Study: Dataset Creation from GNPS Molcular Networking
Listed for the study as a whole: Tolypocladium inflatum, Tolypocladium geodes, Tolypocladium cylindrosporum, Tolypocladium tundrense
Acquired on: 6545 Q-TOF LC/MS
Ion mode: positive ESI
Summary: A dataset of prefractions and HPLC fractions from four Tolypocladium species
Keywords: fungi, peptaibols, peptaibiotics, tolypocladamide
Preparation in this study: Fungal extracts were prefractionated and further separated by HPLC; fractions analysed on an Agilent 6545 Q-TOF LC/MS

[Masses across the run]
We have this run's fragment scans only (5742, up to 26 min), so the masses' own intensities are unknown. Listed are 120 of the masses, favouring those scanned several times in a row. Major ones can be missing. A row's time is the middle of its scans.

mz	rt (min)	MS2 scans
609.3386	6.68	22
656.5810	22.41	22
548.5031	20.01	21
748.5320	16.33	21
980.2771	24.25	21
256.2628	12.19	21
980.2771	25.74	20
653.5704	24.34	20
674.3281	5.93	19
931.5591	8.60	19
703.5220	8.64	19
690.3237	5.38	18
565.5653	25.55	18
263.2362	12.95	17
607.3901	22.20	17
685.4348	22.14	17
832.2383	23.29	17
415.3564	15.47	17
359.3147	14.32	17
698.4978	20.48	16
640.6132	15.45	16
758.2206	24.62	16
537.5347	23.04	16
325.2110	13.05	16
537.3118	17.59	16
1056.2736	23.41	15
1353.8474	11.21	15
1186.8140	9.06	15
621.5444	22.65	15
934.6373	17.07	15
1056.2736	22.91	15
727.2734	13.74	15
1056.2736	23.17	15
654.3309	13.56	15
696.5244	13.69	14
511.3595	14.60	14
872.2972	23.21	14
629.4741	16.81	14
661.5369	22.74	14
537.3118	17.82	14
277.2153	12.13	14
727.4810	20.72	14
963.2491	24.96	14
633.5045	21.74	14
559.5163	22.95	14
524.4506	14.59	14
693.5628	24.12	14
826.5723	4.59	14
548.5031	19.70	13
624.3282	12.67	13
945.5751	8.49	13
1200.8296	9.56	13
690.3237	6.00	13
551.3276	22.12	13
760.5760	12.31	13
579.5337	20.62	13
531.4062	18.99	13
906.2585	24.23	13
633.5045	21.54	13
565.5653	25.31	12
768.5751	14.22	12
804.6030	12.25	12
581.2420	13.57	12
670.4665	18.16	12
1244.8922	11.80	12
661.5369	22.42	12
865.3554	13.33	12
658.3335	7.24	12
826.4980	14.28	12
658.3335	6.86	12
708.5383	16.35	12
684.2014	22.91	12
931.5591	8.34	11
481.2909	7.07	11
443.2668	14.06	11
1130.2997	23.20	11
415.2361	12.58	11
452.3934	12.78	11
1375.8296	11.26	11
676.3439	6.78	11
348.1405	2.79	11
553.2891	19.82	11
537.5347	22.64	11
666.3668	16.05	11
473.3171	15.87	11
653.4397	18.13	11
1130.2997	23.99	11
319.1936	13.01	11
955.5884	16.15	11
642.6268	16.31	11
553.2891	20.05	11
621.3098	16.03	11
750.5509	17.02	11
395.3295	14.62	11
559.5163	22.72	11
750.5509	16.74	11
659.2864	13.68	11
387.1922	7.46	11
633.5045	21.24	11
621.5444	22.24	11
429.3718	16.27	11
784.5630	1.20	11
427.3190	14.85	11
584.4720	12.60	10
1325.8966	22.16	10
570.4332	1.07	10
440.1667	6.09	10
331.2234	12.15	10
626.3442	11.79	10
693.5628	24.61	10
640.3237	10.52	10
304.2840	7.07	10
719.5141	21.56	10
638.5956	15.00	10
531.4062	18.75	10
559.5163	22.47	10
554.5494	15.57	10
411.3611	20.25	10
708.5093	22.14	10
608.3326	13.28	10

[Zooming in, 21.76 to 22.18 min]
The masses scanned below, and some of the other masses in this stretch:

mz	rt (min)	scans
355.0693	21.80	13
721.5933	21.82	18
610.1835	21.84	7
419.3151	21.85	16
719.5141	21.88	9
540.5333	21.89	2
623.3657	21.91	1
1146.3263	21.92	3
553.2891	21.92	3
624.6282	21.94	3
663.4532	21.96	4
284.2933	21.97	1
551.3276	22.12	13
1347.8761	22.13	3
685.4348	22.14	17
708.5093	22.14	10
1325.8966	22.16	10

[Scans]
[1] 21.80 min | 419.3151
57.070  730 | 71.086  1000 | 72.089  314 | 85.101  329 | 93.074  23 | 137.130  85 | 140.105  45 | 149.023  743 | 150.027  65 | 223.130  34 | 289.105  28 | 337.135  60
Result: C26H43O4+ fits the precursor's mass; [M+H]+ of C26H42O4. Structure not assigned.
Annotated peaks:
  149.023 C8H5O3+
  85.101 C6H13+
  71.086 C5H11+
  57.070 C4H9+

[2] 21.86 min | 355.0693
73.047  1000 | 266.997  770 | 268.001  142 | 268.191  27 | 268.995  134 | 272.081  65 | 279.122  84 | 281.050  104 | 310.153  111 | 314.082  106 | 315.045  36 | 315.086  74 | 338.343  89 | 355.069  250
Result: Reads as siloxane background ion.

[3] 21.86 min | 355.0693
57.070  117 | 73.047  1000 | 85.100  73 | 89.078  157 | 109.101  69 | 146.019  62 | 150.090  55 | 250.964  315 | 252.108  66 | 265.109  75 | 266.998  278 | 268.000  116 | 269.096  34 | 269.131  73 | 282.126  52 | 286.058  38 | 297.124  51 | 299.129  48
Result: Reads as siloxane background ion.

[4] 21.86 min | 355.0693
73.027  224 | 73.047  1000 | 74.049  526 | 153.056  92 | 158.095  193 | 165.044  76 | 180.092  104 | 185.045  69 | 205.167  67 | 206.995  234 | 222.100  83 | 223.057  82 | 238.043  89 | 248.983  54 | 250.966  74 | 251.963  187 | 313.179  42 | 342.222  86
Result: Reads as siloxane background ion. This scan alone may not settle the call.

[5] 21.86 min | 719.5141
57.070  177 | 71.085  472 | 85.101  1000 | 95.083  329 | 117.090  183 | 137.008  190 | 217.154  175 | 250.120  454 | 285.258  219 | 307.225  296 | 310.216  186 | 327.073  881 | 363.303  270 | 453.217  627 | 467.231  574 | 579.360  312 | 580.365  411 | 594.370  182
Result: Fragments with one fitting formula: 85.101 C6H13+, 71.085 C5H11+, 57.070 C4H9+.

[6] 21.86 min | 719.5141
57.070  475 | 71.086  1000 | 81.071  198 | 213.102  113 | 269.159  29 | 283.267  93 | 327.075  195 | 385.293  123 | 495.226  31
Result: Fragments with one fitting formula: 71.086 C5H11+, 57.070 C4H9+.

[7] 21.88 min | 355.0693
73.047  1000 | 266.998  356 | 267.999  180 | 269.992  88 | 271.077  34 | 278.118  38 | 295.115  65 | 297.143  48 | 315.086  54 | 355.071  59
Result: Reads as siloxane background ion.

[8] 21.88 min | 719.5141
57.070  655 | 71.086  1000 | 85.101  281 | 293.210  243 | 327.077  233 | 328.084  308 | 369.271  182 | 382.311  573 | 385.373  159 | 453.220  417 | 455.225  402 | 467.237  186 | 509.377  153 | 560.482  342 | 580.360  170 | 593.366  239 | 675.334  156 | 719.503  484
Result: Fragments with one fitting formula: 85.101 C6H13+, 71.086 C5H11+, 57.070 C4H9+.

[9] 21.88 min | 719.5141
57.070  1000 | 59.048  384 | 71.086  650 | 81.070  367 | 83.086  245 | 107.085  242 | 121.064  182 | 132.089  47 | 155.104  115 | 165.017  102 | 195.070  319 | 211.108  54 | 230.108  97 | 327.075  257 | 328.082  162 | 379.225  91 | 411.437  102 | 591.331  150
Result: Fragments with one fitting formula: 107.085 C8H11+, 83.086 C6H11+, 81.070 C6H9+, 71.086 C5H11+, 59.048 C3H7O+, 57.070 C4H9+.

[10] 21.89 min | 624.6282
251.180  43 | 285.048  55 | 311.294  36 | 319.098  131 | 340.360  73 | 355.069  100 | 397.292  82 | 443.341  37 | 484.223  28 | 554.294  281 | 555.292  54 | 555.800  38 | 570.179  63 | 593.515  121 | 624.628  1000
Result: Best ion formula, uncertain: C40H82NO3+. This scan alone may not settle the call.

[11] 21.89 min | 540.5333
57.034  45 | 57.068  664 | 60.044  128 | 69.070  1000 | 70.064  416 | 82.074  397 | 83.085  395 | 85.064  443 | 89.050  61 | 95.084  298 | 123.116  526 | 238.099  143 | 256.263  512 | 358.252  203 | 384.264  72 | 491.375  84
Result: Best ion formula, uncertain: C34H70NO3+.

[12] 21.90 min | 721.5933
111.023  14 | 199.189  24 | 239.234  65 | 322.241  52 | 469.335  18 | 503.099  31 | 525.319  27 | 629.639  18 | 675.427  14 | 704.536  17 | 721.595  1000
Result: Best ion formula, uncertain: C42H82NaO7+. This scan alone may not settle the call.

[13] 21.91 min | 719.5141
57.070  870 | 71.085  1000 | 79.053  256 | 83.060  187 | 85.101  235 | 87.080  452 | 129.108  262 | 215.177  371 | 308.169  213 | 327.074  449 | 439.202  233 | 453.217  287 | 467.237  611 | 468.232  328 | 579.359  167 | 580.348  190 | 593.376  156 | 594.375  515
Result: Fragments with one fitting formula: 85.101 C6H13+, 83.060 C4H7N2+, 71.085 C5H11+, 57.070 C4H9+.

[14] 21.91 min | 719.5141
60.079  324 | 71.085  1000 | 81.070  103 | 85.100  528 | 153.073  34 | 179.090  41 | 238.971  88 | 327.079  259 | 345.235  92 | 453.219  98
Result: Fragments with one fitting formula: 81.070 C6H9+, 71.085 C5H11+.

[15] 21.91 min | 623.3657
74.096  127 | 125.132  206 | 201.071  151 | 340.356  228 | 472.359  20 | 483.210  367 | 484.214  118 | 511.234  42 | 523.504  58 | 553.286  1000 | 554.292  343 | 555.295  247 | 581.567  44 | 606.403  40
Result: Fragments with one fitting formula: 125.132 C9H17+, 74.096 C4H12N+.

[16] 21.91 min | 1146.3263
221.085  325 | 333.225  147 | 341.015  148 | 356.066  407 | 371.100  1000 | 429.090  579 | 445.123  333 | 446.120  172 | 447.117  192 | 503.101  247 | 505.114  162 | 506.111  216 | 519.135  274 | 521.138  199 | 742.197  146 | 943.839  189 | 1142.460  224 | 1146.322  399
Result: Reads as siloxane background ion. This scan alone may not settle the call.

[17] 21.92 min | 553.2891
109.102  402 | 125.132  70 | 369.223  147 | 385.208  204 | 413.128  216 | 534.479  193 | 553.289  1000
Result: Fragments with one fitting formula: 125.132 C9H17+, 109.102 C8H13+.

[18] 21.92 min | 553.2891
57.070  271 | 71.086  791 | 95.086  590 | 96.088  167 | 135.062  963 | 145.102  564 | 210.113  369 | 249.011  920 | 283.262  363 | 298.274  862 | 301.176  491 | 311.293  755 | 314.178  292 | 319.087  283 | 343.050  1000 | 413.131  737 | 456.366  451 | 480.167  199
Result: Fragments with one fitting formula: 95.086 C7H11+, 71.086 C5H11+, 57.070 C4H9+.

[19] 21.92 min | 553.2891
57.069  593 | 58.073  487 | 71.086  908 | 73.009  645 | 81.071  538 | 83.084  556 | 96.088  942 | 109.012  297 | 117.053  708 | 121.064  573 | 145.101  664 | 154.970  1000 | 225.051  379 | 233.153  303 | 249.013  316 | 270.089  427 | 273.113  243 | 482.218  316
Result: Fragments with one fitting formula: 145.101 C11H13+, 81.071 C6H9+, 71.086 C5H11+, 57.069 C4H9+.

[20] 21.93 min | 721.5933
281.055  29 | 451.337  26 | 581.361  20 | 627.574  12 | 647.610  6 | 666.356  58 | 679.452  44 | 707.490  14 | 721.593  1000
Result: Best ion formula, uncertain: C42H82NaO7+. This scan alone may not settle the call.

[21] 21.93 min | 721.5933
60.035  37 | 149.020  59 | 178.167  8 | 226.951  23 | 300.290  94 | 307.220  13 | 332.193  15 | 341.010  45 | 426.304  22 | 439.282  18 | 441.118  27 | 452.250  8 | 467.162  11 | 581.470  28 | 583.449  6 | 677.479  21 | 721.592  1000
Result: Best ion formula, uncertain: C42H82NaO7+. This scan alone may not settle the call.

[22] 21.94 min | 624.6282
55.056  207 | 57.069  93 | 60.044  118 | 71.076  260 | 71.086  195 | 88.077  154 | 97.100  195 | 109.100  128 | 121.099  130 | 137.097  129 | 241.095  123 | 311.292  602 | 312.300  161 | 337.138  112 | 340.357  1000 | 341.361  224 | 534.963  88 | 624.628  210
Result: The ion is C40H82NO3+.
Annotated peaks:
  624.628 precursor
  340.357 C22H46NO+
  311.292 C20H39O2+
  137.097 C9H13O+
  109.100 C8H13+
  71.086 C5H11+
  60.044 C2H6NO+

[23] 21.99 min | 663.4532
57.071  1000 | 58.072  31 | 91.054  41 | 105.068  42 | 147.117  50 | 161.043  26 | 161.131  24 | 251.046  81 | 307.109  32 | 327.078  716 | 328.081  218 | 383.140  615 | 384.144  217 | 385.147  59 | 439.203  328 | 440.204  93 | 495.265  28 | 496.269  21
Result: Ion C42H64O4P+, likely [M+H]+ of C42H63O4P; structure open. Likely class: Organic phosphoric acids and derivatives.
Annotated peaks:
  439.203 C26H32O4P+
  383.140 C22H24O4P+
  251.046 C12H12O4P+
  147.117 C11H15+
  91.054 C7H7+
  57.071 C4H9+
Possible structures for C42H63O4P [M+H]+ (probability):
  Tris(2,4-di-tert-butylphenyl)phosphate, CC(C)(C)c1ccc(OP(=O)(Oc2ccc(C(C)(C)C)cc2C(C)(C)C)Oc2ccc(C(C)(C)C)cc2C(C)(C)C)c(C(C)(C)C)c1 (46%)
  tris[2-(2,4,4-trimethylpentan-2-yl)phenyl] phosphate, CC(C)(C)CC(C)(C)c1ccccc1OP(=O)(Oc1ccccc1C(C)(C)CC(C)(C)C)Oc1ccccc1C(C)(C)CC(C)(C)C (5%)
  not listed (49%)

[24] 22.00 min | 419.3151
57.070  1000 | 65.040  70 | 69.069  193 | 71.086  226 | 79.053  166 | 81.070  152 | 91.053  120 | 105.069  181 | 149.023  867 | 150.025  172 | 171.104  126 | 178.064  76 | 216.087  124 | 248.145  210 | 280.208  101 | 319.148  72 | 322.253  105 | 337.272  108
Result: Ion C26H43O4+, likely [M+H]+ of C26H42O4; structure open. Likely class: Benzene and substituted derivatives.
Annotated peaks:
  337.272 C21H37O3+ loss of C5H6O
  149.023 C8H5O3+
  91.053 C7H7+
  81.070 C6H9+
  79.053 C6H7+
  71.086 C5H11+
  69.069 C5H9+
  57.070 C4H9+
Possible structures for C26H42O4 [M+H]+ (probability):
  Diisononyl phthalate, CC(C)CCCCCCOC(=O)c1ccccc1C(=O)OCCCCCCC(C)C (19%)
  bis(2,6-dimethylheptan-2-yl) benzene-1,2-dicarboxylate, CC(C)CCCC(C)(C)OC(=O)c1ccccc1C(=O)OC(C)(C)CCCC(C)C (5%)
  Bis(3,5,5-trimethylhexyl) phthalate, CC(CCOC(=O)c1ccccc1C(=O)OCCC(C)CC(C)(C)C)CC(C)(C)C (4%)
  Octyl decyl phthalate, CCCCCCCCCCOC(=O)c1ccccc1C(=O)OCCCCCCCC (3%)
  not listed (69%)

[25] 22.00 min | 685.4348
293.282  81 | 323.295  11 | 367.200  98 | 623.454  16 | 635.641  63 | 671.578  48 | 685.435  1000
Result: Ion C42H63NaO4P+, likely [M+Na]+ of C42H63O4P; structure open. Likely class: Organic phosphoric acids and derivatives. Another ion of the same compound would help confirm this.
Annotated peaks:
  685.435 precursor
  367.200 C18H33NaO4P+

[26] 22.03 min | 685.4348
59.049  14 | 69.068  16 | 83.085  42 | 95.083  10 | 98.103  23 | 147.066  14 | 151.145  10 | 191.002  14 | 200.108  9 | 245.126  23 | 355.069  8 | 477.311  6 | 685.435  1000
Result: Ion C42H63NaO4P+, likely [M+Na]+ of C42H63O4P; structure open. Likely class: Organic phosphoric acids and derivatives. Another ion of the same compound would help confirm this.
Annotated peaks:
  685.435 precursor
  245.126 C10H23NaO3P+
  83.085 C6H11+
  59.049 C3H7O+

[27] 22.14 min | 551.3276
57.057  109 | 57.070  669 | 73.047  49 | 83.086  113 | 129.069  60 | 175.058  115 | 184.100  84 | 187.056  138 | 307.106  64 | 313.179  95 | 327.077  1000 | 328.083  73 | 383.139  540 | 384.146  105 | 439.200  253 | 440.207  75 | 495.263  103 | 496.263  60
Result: The ion is C34H48O4P+. Likely class: Organic phosphoric acids and derivatives.
Annotated peaks:
  495.263 C30H40O4P+ loss of C4H8
  439.200 C26H32O4P+
  384.146 C22H25O4P+•
  383.139 C22H24O4P+
  327.077 C18H16O4P+
  129.069 C10H9+
  83.086 C6H11+
  57.070 C4H9+

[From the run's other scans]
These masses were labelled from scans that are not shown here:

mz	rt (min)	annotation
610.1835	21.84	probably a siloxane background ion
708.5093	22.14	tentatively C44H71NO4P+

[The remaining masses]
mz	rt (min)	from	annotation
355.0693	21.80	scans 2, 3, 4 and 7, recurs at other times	probably a siloxane background ion (perhaps background, or a peak's tail)
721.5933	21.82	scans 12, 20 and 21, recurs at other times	tentatively C42H82NaO7+ (perhaps background, or a peak's tail)
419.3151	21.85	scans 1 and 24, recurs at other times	probably C26H42O4 [M+H]+ (perhaps background, or a peak's tail)
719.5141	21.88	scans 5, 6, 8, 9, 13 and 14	unknown
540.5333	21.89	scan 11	tentatively C34H70NO3+
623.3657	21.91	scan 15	unknown
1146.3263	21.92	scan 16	probably a siloxane background ion
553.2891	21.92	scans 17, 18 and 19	unknown
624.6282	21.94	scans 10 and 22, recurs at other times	tentatively C40H82NO3+ (perhaps background, or a peak's tail)
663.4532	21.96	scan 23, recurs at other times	probably C42H63O4P [M+H]+ (perhaps background, or a peak's tail)
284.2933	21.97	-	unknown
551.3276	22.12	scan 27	C34H48O4P+
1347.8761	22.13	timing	probably [2M+Na]+ of the molecule that gives 685.4348 (C42H63O4P)
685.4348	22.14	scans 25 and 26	probably C42H63O4P [M+Na]+
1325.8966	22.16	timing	probably [2M+H]+ of the molecule that gives 685.4348 (C42H63O4P)

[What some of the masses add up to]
- At 22.14 min, 3 masses probably come from one molecule, C42H63O4P: 685.4348 [M+Na]+, 1325.8966 [2M+H]+ and 1347.8761 [2M+Na]+.